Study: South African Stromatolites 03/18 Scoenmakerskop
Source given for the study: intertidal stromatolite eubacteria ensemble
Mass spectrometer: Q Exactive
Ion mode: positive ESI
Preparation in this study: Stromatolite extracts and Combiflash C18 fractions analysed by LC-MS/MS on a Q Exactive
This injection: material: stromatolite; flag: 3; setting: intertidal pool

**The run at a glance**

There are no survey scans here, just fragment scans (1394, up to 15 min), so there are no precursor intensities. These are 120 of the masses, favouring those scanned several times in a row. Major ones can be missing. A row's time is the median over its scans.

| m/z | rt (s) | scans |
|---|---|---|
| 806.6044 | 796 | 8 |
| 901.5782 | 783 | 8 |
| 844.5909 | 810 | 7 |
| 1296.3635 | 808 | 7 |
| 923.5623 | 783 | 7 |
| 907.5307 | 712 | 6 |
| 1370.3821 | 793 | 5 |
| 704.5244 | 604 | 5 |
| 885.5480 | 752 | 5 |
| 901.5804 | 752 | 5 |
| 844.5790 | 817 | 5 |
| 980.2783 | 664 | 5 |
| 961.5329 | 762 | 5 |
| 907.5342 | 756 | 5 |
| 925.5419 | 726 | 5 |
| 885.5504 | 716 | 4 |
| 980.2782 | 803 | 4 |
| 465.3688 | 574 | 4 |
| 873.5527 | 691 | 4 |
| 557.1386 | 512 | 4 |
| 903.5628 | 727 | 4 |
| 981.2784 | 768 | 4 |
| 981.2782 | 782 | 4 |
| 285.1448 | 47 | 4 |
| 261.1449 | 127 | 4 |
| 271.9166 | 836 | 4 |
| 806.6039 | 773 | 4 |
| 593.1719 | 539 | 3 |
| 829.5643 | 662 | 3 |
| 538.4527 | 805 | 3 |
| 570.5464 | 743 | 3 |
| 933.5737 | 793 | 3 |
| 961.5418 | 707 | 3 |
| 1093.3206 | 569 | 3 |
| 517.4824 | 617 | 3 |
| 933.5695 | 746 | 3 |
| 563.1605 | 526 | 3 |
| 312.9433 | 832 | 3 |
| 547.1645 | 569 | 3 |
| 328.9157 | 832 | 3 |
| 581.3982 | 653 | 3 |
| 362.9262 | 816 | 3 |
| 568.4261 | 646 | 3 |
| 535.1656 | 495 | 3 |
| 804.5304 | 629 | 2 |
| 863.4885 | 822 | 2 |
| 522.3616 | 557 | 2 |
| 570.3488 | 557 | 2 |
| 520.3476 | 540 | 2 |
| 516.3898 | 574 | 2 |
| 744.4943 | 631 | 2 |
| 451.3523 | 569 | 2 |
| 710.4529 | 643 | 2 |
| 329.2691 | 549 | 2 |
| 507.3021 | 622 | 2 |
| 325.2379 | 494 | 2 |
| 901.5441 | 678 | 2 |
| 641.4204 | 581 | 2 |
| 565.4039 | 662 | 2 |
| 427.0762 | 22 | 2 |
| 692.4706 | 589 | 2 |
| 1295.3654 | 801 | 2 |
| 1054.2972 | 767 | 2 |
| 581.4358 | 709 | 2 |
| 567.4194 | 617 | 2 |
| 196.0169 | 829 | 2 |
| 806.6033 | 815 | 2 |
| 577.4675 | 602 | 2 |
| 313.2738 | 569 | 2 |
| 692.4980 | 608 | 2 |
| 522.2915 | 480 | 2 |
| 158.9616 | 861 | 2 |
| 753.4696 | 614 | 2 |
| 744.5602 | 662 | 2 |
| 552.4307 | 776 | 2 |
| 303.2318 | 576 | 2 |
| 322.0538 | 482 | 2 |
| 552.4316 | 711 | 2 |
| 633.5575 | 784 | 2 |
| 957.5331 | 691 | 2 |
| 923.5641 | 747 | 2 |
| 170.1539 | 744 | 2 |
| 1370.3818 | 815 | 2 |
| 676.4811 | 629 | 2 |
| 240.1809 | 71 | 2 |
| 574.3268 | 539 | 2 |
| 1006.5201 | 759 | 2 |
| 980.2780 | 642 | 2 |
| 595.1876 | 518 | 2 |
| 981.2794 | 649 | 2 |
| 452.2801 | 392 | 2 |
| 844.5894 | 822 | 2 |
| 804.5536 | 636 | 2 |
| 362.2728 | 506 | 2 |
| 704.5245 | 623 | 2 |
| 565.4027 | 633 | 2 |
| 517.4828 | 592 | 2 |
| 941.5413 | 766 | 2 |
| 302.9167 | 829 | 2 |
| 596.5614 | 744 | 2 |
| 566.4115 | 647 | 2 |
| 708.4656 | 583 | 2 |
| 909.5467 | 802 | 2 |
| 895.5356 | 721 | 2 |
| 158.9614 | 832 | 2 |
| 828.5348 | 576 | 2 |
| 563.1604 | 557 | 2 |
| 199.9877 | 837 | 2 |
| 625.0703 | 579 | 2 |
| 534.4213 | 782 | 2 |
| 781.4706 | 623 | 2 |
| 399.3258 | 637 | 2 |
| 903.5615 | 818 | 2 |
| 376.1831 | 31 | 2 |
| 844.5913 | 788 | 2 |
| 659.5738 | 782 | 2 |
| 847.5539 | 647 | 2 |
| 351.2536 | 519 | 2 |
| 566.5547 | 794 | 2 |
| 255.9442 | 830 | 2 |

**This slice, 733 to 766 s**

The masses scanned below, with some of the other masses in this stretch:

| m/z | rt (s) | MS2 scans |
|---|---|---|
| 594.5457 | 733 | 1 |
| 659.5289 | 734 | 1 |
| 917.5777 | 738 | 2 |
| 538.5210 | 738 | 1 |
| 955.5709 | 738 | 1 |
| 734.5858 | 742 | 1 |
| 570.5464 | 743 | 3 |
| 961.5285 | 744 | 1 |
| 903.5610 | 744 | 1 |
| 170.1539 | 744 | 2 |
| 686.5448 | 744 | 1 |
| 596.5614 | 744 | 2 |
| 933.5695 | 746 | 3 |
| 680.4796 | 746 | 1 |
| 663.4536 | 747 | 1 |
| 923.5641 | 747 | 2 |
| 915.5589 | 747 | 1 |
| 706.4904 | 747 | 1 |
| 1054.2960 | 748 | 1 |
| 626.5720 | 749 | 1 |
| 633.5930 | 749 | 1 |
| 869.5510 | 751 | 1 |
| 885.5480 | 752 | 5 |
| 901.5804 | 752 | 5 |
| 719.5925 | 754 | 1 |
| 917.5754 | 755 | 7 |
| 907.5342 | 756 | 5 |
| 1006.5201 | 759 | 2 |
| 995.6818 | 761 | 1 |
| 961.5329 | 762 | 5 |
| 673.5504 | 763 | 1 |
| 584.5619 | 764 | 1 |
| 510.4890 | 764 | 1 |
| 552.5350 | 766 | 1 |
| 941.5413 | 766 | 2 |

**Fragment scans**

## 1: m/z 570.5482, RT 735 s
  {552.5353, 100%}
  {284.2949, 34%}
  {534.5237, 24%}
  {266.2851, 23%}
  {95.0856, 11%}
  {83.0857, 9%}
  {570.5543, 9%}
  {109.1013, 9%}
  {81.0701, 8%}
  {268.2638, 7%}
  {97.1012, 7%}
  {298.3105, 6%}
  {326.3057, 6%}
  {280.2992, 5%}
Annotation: C35H72NO4+; most likely C35H71NO4 as [M+H]+. No structure assigned. Confidence 0.99. Likely class: Sphingolipids.
Peak formulas, by exact mass:
  81.0701: C6H9+
  83.0857: C6H11+
  95.0856: C7H11+
  97.1012: C7H13+
  109.1013: C8H13+
  266.2851: C18H36N+
  268.2638: C17H34NO+
  280.2992: C19H38N+
  284.2949: C18H38NO+
  298.3105: C19H40NO+
  326.3057: C20H40NO2+
  534.5237: C35H68NO2+ (loss of 2 H2O)
  552.5353: C35H70NO3+ (loss of H2O)

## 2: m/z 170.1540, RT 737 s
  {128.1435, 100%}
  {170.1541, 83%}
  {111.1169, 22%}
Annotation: C10H20NO+; most likely C10H19NO as [M+H]+. No structure assigned. Confidence 0.92.
Peak formulas, by exact mass:
  111.1169: C8H15+ (loss of C2H5NO)
  128.1435: C8H18N+ (loss of C2H2O)
  170.1541: precursor

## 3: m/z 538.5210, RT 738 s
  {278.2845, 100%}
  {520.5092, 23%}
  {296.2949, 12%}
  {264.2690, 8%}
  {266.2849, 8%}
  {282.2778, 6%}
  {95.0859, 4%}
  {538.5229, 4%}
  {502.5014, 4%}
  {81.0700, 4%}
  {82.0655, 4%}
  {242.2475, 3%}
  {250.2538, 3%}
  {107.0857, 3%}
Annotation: C34H68NO3+; most likely C34H67NO3 as [M+H]+. No structure assigned. Confidence 0.99.
Peak formulas, by exact mass:
  264.2690: C18H34N+
  266.2849: C18H36N+
  278.2845: C19H36N+
  296.2949: C19H38NO+
  520.5092: C34H66NO2+ (loss of H2O)
  538.5229: precursor

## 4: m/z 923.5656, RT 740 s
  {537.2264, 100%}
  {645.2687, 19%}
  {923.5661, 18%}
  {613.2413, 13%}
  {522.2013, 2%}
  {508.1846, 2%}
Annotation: C56H76N4NaO6+; most likely C56H76N4O6 as [M+Na]+. No structure assigned. Confidence 0.88. Likely class: Tetrapyrroles and derivatives. Another ion of the same compound would help confirm this.
Peak formulas, by exact mass:
  613.2413: C35H34N4NaO5+
  923.5661: precursor

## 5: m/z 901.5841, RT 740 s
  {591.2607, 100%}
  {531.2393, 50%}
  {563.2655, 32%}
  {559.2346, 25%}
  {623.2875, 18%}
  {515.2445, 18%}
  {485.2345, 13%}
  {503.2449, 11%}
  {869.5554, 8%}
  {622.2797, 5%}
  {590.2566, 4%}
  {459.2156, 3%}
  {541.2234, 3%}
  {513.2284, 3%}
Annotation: C56H77N4O6+; most likely C56H76N4O6 as [M+H]+. No structure assigned. Confidence 0.94. Likely class: Tetrapyrroles and derivatives.
Peak formulas, by exact mass:
  531.2393: C33H31N4O3+
  559.2346: C34H31N4O4+
  563.2655: C34H35N4O4+
  591.2607: C35H35N4O5+
  623.2875: C36H39N4O6+
  869.5554: C55H73N4O5+ (loss of CH4O)

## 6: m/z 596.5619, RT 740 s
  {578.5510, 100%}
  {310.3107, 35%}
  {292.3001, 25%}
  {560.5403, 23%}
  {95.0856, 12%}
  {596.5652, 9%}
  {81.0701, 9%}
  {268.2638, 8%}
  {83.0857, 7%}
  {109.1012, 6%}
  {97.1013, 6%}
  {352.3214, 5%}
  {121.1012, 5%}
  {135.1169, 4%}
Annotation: [M+H]+ of Cer 37:1;O3, C37H73NO4. Confidence 0.95.
Peak formulas, by exact mass:
  81.0701: C6H9+
  83.0857: C6H11+
  95.0856: C7H11+
  97.1013: C7H13+
  109.1012: C8H13+
  121.1012: C9H13+
  268.2638: C17H34NO+
  292.3001: C20H38N+
  310.3107: C20H40NO+
  352.3214: C22H42NO2+
  560.5403: C37H70NO2+ (loss of 2 H2O)
  578.5510: C37H72NO3+ (loss of H2O)
  596.5652: precursor

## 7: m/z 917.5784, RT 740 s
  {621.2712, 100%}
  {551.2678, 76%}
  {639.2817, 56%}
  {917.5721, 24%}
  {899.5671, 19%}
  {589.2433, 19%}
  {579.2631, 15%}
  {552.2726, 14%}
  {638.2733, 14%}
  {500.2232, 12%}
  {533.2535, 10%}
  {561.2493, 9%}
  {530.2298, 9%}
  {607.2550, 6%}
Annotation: Best ion formula, uncertain: C56H77N4O7+. Confidence 0.53.
Peak formulas, by exact mass:
  500.2232: C34H30NO3+
  530.2298: C30H32N3O6+
  551.2678: C33H35N4O4+
  561.2493: C34H33N4O4+
  579.2631: C34H35N4O5+
  589.2433: C35H33N4O5+
  607.2550: C35H35N4O6+
  621.2712: C36H37N4O6+
  638.2733: C36H38N4O7+•
  639.2817: C36H39N4O7+
  899.5671: C56H75N4O6+ (loss of H2O)
  917.5721: precursor

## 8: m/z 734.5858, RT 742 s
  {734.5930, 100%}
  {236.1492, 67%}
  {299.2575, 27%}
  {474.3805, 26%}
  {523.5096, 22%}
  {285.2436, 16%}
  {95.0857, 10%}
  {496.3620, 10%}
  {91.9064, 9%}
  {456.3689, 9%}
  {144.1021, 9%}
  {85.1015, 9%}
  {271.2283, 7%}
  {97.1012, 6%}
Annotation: Low-mass fragments fit 144.1021 C7H14NO2+, 97.1012 C7H13+, 95.0857 C7H11+, 85.1015 C6H13+. Formula: undetermined. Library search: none.

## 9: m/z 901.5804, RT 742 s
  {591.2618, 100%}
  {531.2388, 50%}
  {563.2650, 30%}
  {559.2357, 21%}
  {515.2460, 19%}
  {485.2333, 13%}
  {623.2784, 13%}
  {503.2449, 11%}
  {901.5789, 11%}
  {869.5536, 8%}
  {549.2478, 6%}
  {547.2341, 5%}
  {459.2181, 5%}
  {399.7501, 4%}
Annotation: C56H77N4O6+; most likely C56H76N4O6 as [M+H]+. No structure assigned. Confidence 0.93. Likely class: Tetrapyrroles and derivatives.
Peak formulas, by exact mass:
  531.2388: C33H31N4O3+
  547.2341: C33H31N4O4+
  549.2478: C33H33N4O4+
  559.2357: C34H31N4O4+
  563.2650: C34H35N4O4+
  591.2618: C35H35N4O5+
  901.5789: precursor

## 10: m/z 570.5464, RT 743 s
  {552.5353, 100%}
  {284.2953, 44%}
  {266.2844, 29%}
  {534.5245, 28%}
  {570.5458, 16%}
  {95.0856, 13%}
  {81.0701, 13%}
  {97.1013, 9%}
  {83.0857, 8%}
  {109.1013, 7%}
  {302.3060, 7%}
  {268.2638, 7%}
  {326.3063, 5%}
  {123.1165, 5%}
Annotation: C35H72NO4+; most likely C35H71NO4 as [M+H]+. No structure assigned. Confidence 0.99. Likely class: Sphingolipids.
Peak formulas, by exact mass:
  81.0701: C6H9+
  83.0857: C6H11+
  95.0856: C7H11+
  97.1013: C7H13+
  109.1013: C8H13+
  123.1165: C9H15+
  266.2844: C18H36N+
  268.2638: C17H34NO+
  284.2953: C18H38NO+
  302.3060: C18H40NO2+
  326.3063: C20H40NO2+
  534.5245: C35H68NO2+ (loss of 2 H2O)
  552.5353: C35H70NO3+ (loss of H2O)
  570.5458: precursor

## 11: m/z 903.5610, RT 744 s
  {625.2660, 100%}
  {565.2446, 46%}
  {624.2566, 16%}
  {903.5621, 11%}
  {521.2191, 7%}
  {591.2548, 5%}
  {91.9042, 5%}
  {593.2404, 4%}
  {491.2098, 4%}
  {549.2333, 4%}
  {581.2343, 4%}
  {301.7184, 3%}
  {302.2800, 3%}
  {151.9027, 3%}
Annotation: C55H75N4O7+; most likely C55H74N4O7 as [M+H]+. No structure assigned. This scan alone may not settle the call. Confidence 0.87.
Peak formulas, by exact mass:
  521.2191: C31H29N4O4+
  565.2446: C33H33N4O5+
  593.2404: C34H33N4O6+
  624.2566: C35H36N4O7+•
  625.2660: C35H37N4O7+
  903.5621: precursor

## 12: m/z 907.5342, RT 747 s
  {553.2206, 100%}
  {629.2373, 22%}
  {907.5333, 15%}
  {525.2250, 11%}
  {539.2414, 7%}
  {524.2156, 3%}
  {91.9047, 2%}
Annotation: Best ion formula, uncertain: C55H72N4NaO6+. Confidence 0.63.
Peak formulas, by exact mass:
  553.2206: C33H30N4NaO3+
  907.5333: precursor

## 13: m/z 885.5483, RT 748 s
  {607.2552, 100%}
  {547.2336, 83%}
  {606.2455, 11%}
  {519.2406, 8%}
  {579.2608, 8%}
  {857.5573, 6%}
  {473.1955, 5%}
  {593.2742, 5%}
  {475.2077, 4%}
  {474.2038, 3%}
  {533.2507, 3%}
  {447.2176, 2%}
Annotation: C55H73N4O6+; most likely C55H72N4O6 as [M+H]+. No structure assigned. Confidence 0.84.
Possible structures for C55H72N4O6 [M+H]+ (probability):
  Pheophytin-b, C=Cc1c(C)c2cc3nc(c4c5[nH]c(cc6nc(cc1[nH]2)C(C=O)=C6CC)c(C)c5C(=O)C4C(=O)OC)C(CCC(=O)OCC=C(C)CCCC(C)CCCC(C)CCCC(C)C)C3C: 0.57
  not listed: 0.43
Peak formulas, by exact mass:
  475.2077: C36H27O+
  519.2406: C32H31N4O3+
  547.2336: C33H31N4O4+
  579.2608: C34H35N4O5+
  593.2742: C35H37N4O5+
  606.2455: C35H34N4O6+•
  607.2552: C35H35N4O6+
  857.5573: C54H73N4O5+ (loss of CO)

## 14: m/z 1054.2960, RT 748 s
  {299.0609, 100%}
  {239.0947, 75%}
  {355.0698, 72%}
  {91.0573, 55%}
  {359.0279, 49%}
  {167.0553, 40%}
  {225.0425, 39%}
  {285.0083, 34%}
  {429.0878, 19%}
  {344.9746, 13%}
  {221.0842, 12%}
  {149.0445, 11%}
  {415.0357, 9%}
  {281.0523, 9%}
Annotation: Reads as siloxane background ion. Confidence 0.95.

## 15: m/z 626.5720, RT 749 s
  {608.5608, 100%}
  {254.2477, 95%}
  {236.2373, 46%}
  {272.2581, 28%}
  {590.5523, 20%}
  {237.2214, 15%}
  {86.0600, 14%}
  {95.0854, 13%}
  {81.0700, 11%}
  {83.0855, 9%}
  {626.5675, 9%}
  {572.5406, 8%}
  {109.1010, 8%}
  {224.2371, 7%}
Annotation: [M+H]+ of Cer 38:1;O4, C38H75NO5. Confidence 0.97.
Peak formulas, by exact mass:
  81.0700: C6H9+
  83.0855: C6H11+
  86.0600: C4H8NO+
  95.0854: C7H11+
  109.1010: C8H13+
  224.2371: C15H30N+
  236.2373: C16H30N+
  237.2214: C16H29O+
  254.2477: C16H32NO+
  272.2581: C16H34NO2+
  572.5406: C38H70NO2+ (loss of 3 H2O)
  590.5523: C38H72NO3+ (loss of 2 H2O)
  608.5608: C38H74NO4+ (loss of H2O)
  626.5675: precursor

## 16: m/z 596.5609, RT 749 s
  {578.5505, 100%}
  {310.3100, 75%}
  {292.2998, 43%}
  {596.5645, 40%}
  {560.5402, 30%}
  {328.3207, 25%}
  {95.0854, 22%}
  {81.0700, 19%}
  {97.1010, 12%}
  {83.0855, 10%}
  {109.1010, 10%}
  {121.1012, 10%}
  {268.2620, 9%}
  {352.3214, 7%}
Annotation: [M+H]+ of Cer 37:1;O3, C37H73NO4. Confidence 0.95.
Peak formulas, by exact mass:
  81.0700: C6H9+
  83.0855: C6H11+
  95.0854: C7H11+
  97.1010: C7H13+
  109.1010: C8H13+
  121.1012: C9H13+
  292.2998: C20H38N+
  310.3100: C20H40NO+
  328.3207: C20H42NO2+
  352.3214: C22H42NO2+
  560.5402: C37H70NO2+ (loss of 2 H2O)
  578.5505: C37H72NO3+ (loss of H2O)
  596.5645: precursor

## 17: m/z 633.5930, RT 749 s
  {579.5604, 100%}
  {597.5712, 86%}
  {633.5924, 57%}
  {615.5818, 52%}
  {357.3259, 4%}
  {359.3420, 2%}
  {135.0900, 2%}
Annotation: Best ion formula, uncertain: C40H77N2O3+. Confidence 0.61.
Peak formulas, by exact mass:
  579.5604: C40H71N2+ (loss of 3 H2O)
  597.5712: C40H73N2O+ (loss of 2 H2O)
  615.5818: C40H75N2O2+ (loss of H2O)
  633.5924: precursor

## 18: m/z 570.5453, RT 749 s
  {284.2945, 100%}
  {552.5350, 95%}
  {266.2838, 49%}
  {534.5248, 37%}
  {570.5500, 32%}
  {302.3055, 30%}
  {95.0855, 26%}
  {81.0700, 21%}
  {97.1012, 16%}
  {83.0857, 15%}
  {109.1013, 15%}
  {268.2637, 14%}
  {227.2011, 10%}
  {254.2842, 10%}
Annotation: C35H72NO4+; most likely C35H71NO4 as [M+H]+. No structure assigned. Confidence 0.98.
Peak formulas, by exact mass:
  81.0700: C6H9+
  83.0857: C6H11+
  95.0855: C7H11+
  97.1012: C7H13+
  109.1013: C8H13+
  227.2011: C14H27O2+
  254.2842: C17H36N+
  266.2838: C18H36N+
  268.2637: C17H34NO+
  284.2945: C18H38NO+
  302.3055: C18H40NO2+
  534.5248: C35H68NO2+ (loss of 2 H2O)
  552.5350: C35H70NO3+ (loss of H2O)
  570.5500: precursor

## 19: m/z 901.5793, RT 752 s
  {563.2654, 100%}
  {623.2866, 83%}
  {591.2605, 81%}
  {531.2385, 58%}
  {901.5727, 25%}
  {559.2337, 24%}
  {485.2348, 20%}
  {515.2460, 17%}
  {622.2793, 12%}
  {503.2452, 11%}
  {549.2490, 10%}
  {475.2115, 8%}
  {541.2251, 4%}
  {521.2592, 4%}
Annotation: C56H77N4O6+; most likely C56H76N4O6 as [M+H]+. No structure assigned. Confidence 0.94. Likely class: Tetrapyrroles and derivatives.
Peak formulas, by exact mass:
  531.2385: C33H31N4O3+
  549.2490: C33H33N4O4+
  559.2337: C34H31N4O4+
  563.2654: C34H35N4O4+
  591.2605: C35H35N4O5+
  622.2793: C36H38N4O6+•
  623.2866: C36H39N4O6+

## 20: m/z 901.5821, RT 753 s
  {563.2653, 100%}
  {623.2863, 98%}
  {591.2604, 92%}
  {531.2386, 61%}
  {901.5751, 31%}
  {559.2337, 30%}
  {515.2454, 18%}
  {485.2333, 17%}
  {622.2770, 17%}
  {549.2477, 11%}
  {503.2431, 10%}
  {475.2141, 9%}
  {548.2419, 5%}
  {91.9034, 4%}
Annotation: C56H77N4O6+; most likely C56H76N4O6 as [M+H]+. No structure assigned. Confidence 0.94. Likely class: Tetrapyrroles and derivatives.
Peak formulas, by exact mass:
  531.2386: C33H31N4O3+
  548.2419: C35H34NO5+
  549.2477: C33H33N4O4+
  559.2337: C34H31N4O4+
  563.2653: C34H35N4O4+
  591.2604: C35H35N4O5+
  622.2770: C36H38N4O6+•
  623.2863: C36H39N4O6+
  901.5751: precursor

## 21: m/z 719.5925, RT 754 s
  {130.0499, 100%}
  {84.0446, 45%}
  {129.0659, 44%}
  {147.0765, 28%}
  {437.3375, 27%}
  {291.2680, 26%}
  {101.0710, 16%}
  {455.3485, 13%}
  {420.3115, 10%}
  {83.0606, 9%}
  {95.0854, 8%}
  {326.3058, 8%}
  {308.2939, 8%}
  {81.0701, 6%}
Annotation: Best ion formula, uncertain: C43H79N2O6+. Confidence 0.69.
Possible structures for C43H78N2O6 [M+H]+ (probability):
  CCCCCCCCC=CCCCCCCCC(=O)OC(CCCCCCCC=CCCCCCCCC)CC(=O)NC(CCC(N)=O)C(=O)O (in silico): 0.11
  CCCCCCCCC=CCCCCCCCC(=O)OC(C=CCCCCCCCC)CCCCCCCCC(=O)NC(CCC(N)=O)C(=O)O (in silico): 0.03
  CCCCCCC=CCCCCCCCC(=O)OC(CCCC=CCCCCCCCC)CCCCCCCC(=O)NC(CCC(N)=O)C(=O)O (in silico): 0.03
  not listed: 0.83
Peak formulas, by exact mass:
  81.0701: C6H9+
  83.0606: C4H7N2+
  84.0446: C4H6NO+
  95.0854: C7H11+
  101.0710: C4H9N2O+
  129.0659: C5H9N2O2+
  130.0499: C5H8NO3+
  147.0765: C5H11N2O3+
  291.2680: C20H35O+
  308.2939: C20H38NO+
  326.3058: C20H40NO2+
  420.3115: C25H42NO4+
  437.3375: C25H45N2O4+
  455.3485: C25H47N2O5+

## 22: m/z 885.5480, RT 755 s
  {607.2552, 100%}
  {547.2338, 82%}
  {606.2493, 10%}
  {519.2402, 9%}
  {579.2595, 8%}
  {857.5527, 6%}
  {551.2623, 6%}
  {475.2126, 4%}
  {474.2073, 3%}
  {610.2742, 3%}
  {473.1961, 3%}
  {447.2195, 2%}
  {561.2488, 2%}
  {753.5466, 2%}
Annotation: C55H73N4O6+; most likely C55H72N4O6 as [M+H]+. No structure assigned. Confidence 0.83. Likely class: Tetrapyrroles and derivatives.
Possible structures for C55H72N4O6 [M+H]+ (probability):
  Pheophytin-b, C=Cc1c(C)c2cc3nc(c4c5[nH]c(cc6nc(cc1[nH]2)C(C=O)=C6CC)c(C)c5C(=O)C4C(=O)OC)C(CCC(=O)OCC=C(C)CCCC(C)CCCC(C)CCCC(C)C)C3C: 0.57
  not listed: 0.43
Peak formulas, by exact mass:
  519.2402: C32H31N4O3+
  547.2338: C33H31N4O4+
  579.2595: C34H35N4O5+
  607.2552: C35H35N4O6+

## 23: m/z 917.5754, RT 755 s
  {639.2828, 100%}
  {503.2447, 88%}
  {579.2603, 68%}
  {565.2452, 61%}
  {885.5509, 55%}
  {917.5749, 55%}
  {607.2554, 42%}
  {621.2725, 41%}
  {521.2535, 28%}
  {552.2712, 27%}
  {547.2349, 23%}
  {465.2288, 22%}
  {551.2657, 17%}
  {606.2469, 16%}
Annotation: Best ion formula, uncertain: C56H77N4O7+. Confidence 0.54.
Possible structures for C56H76N4O7 [M+H]+ (probability):
  C=Cc1c(C)c2cc3nc(c4c5nc(cc6[nH]c(cc1[nH]2)c(C)c6CC)C(C)=C5C(=O)OC4(OC)C(=O)OC)C(CCC(=O)OCC=C(C)CCCC(C)CCCC(C)CCCC(C)C)C3C: 0.27
  C=Cc1c2[nH]c(c1C)C=C1N=C(C(=C(O)C(=O)OC)C3=NC(=CC4=NC(=C2)C(C)=C4CC)C(C)=C3C(=O)OC)C(CCC(=O)OCC=C(C)CCCC(C)CCCC(C)CCCC(C)C)C1C: 0.04
  not listed: 0.69
Peak formulas, by exact mass:
  547.2349: C33H31N4O4+
  551.2657: C33H35N4O4+
  552.2712: C30H38N3O7+
  565.2452: C33H33N4O5+
  579.2603: C34H35N4O5+
  606.2469: C37H36NO7+
  607.2554: C35H35N4O6+
  621.2725: C36H37N4O6+
  639.2828: C36H39N4O7+
  885.5509: C55H73N4O6+ (loss of CH4O)
  917.5749: precursor

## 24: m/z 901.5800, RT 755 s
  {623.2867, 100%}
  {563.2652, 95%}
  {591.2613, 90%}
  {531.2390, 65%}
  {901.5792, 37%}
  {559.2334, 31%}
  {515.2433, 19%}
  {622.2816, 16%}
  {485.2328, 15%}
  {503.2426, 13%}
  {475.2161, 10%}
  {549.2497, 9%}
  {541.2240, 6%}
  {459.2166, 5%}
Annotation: C56H77N4O6+; most likely C56H76N4O6 as [M+H]+. No structure assigned. Confidence 0.94. Likely class: Tetrapyrroles and derivatives.
Peak formulas, by exact mass:
  475.2161: C35H27N2+
  531.2390: C33H31N4O3+
  549.2497: C33H33N4O4+
  559.2334: C34H31N4O4+
  563.2652: C34H35N4O4+
  591.2613: C35H35N4O5+
  622.2816: C36H38N4O6+•
  623.2867: C36H39N4O6+
  901.5792: precursor

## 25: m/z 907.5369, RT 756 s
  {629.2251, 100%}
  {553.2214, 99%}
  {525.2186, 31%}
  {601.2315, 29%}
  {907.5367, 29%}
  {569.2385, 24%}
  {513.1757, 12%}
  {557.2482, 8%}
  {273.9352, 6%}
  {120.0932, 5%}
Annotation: Best ion formula, uncertain: C55H72N4NaO6+. Confidence 0.82. Likely class: Tetrapyrroles and derivatives. Another ion of the same compound would help confirm this.
Peak formulas, by exact mass:
  525.2186: C35H29N2O3+
  557.2482: C39H34NaO2+
  907.5367: precursor

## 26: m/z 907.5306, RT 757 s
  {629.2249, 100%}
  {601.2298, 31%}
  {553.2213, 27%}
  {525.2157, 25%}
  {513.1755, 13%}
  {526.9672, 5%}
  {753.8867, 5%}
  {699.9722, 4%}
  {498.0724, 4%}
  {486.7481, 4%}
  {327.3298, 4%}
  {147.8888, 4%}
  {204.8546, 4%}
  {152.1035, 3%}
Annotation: Best ion formula, uncertain: C55H72N4NaO6+. Another ion of the same compound would help confirm this. Some main peaks are unassigned, so the spectrum may be mixed.

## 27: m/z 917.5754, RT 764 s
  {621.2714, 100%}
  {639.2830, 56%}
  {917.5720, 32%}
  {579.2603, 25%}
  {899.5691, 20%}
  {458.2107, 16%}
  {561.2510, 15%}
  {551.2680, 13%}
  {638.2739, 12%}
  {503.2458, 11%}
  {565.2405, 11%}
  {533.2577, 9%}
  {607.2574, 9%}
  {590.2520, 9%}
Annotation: Best ion formula, uncertain: C56H77N4O7+. Confidence 0.56.
Possible structures for C56H76N4O7 [M+H]+ (probability):
  C=Cc1c(C)c2cc3nc(c4c5nc(cc6[nH]c(cc1[nH]2)c(C)c6CC)C(C)=C5C(=O)OC4(OC)C(=O)OC)C(CCC(=O)OCC=C(C)CCCC(C)CCCC(C)CCCC(C)C)C3C: 0.06
  C=Cc1c2[nH]c(c1C)C=C1N=C(C(=C(O)C(=O)OC)C3=NC(=CC4=NC(=C2)C(C)=C4CC)C(C)=C3C(=O)OC)C(CCC(=O)OCC=C(C)CCCC(C)CCCC(C)CCCC(C)C)C1C: 0.05
  not listed: 0.89
Peak formulas, by exact mass:
  458.2107: C32H28NO2+
  503.2458: C32H31N4O2+
  533.2577: C33H33N4O3+
  551.2680: C33H35N4O4+
  561.2510: C34H33N4O4+
  579.2603: C34H35N4O5+
  590.2520: C37H36NO6+
  607.2574: C35H35N4O6+
  621.2714: C36H37N4O6+
  638.2739: C36H38N4O7+•
  639.2830: C36H39N4O7+
  899.5691: C56H75N4O6+ (loss of H2O)
  917.5720: precursor

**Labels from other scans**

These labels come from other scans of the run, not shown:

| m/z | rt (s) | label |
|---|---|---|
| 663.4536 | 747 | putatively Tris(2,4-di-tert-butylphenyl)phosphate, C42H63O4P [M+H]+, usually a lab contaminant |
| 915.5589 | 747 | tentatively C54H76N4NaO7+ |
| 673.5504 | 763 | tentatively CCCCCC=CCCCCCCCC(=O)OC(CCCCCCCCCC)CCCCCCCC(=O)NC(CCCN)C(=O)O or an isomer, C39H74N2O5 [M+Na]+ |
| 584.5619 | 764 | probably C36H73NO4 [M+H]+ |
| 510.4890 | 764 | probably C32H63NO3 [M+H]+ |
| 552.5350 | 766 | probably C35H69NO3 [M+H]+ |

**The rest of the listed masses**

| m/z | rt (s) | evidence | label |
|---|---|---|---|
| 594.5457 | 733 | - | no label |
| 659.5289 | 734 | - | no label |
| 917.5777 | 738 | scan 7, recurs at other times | tentatively C56H77N4O7+ (perhaps background, or a peak's tail) |
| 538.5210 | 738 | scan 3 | probably C34H67NO3 [M+H]+ |
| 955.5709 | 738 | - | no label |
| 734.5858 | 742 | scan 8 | no label |
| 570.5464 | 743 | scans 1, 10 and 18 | probably C35H71NO4 [M+H]+ |
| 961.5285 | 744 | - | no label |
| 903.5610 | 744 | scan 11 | probably C55H74N4O7 [M+H]+ |
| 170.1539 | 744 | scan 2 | probably C10H19NO [M+H]+ |
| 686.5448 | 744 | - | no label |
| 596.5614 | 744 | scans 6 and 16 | Cer 37:1;O3, C37H73NO4 [M+H]+ |
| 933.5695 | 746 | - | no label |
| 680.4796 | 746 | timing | probably [M+NH4]+ of the molecule that gives 663.4536 (putatively Tris(2,4-di-tert-butylphenyl)phosphate), usually a lab contaminant |
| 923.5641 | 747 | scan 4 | probably C56H76N4O6 [M+Na]+ |
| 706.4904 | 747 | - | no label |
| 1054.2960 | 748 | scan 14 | probably a siloxane background ion |
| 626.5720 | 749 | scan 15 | Cer 38:1;O4, C38H75NO5 [M+H]+ |
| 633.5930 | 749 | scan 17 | tentatively C40H77N2O3+ |
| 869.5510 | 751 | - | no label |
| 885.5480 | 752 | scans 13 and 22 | probably C55H72N4O6 [M+H]+ |
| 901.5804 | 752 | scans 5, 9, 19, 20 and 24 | probably C56H76N4O6 [M+H]+ |
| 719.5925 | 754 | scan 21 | tentatively C43H79N2O6+ |
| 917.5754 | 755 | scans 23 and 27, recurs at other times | tentatively C56H77N4O7+ (perhaps background, or a peak's tail) |
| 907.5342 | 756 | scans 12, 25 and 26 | tentatively C55H72N4NaO6+ |
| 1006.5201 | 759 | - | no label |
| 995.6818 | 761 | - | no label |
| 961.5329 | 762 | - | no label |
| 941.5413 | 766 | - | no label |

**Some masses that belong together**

- At 747 s, 2 masses probably come from one molecule, putatively Tris(2,4-di-tert-butylphenyl)phosphate (C42H63O4P), usually a lab contaminant: 663.4536 [M+H]+ and 680.4796 [M+NH4]+.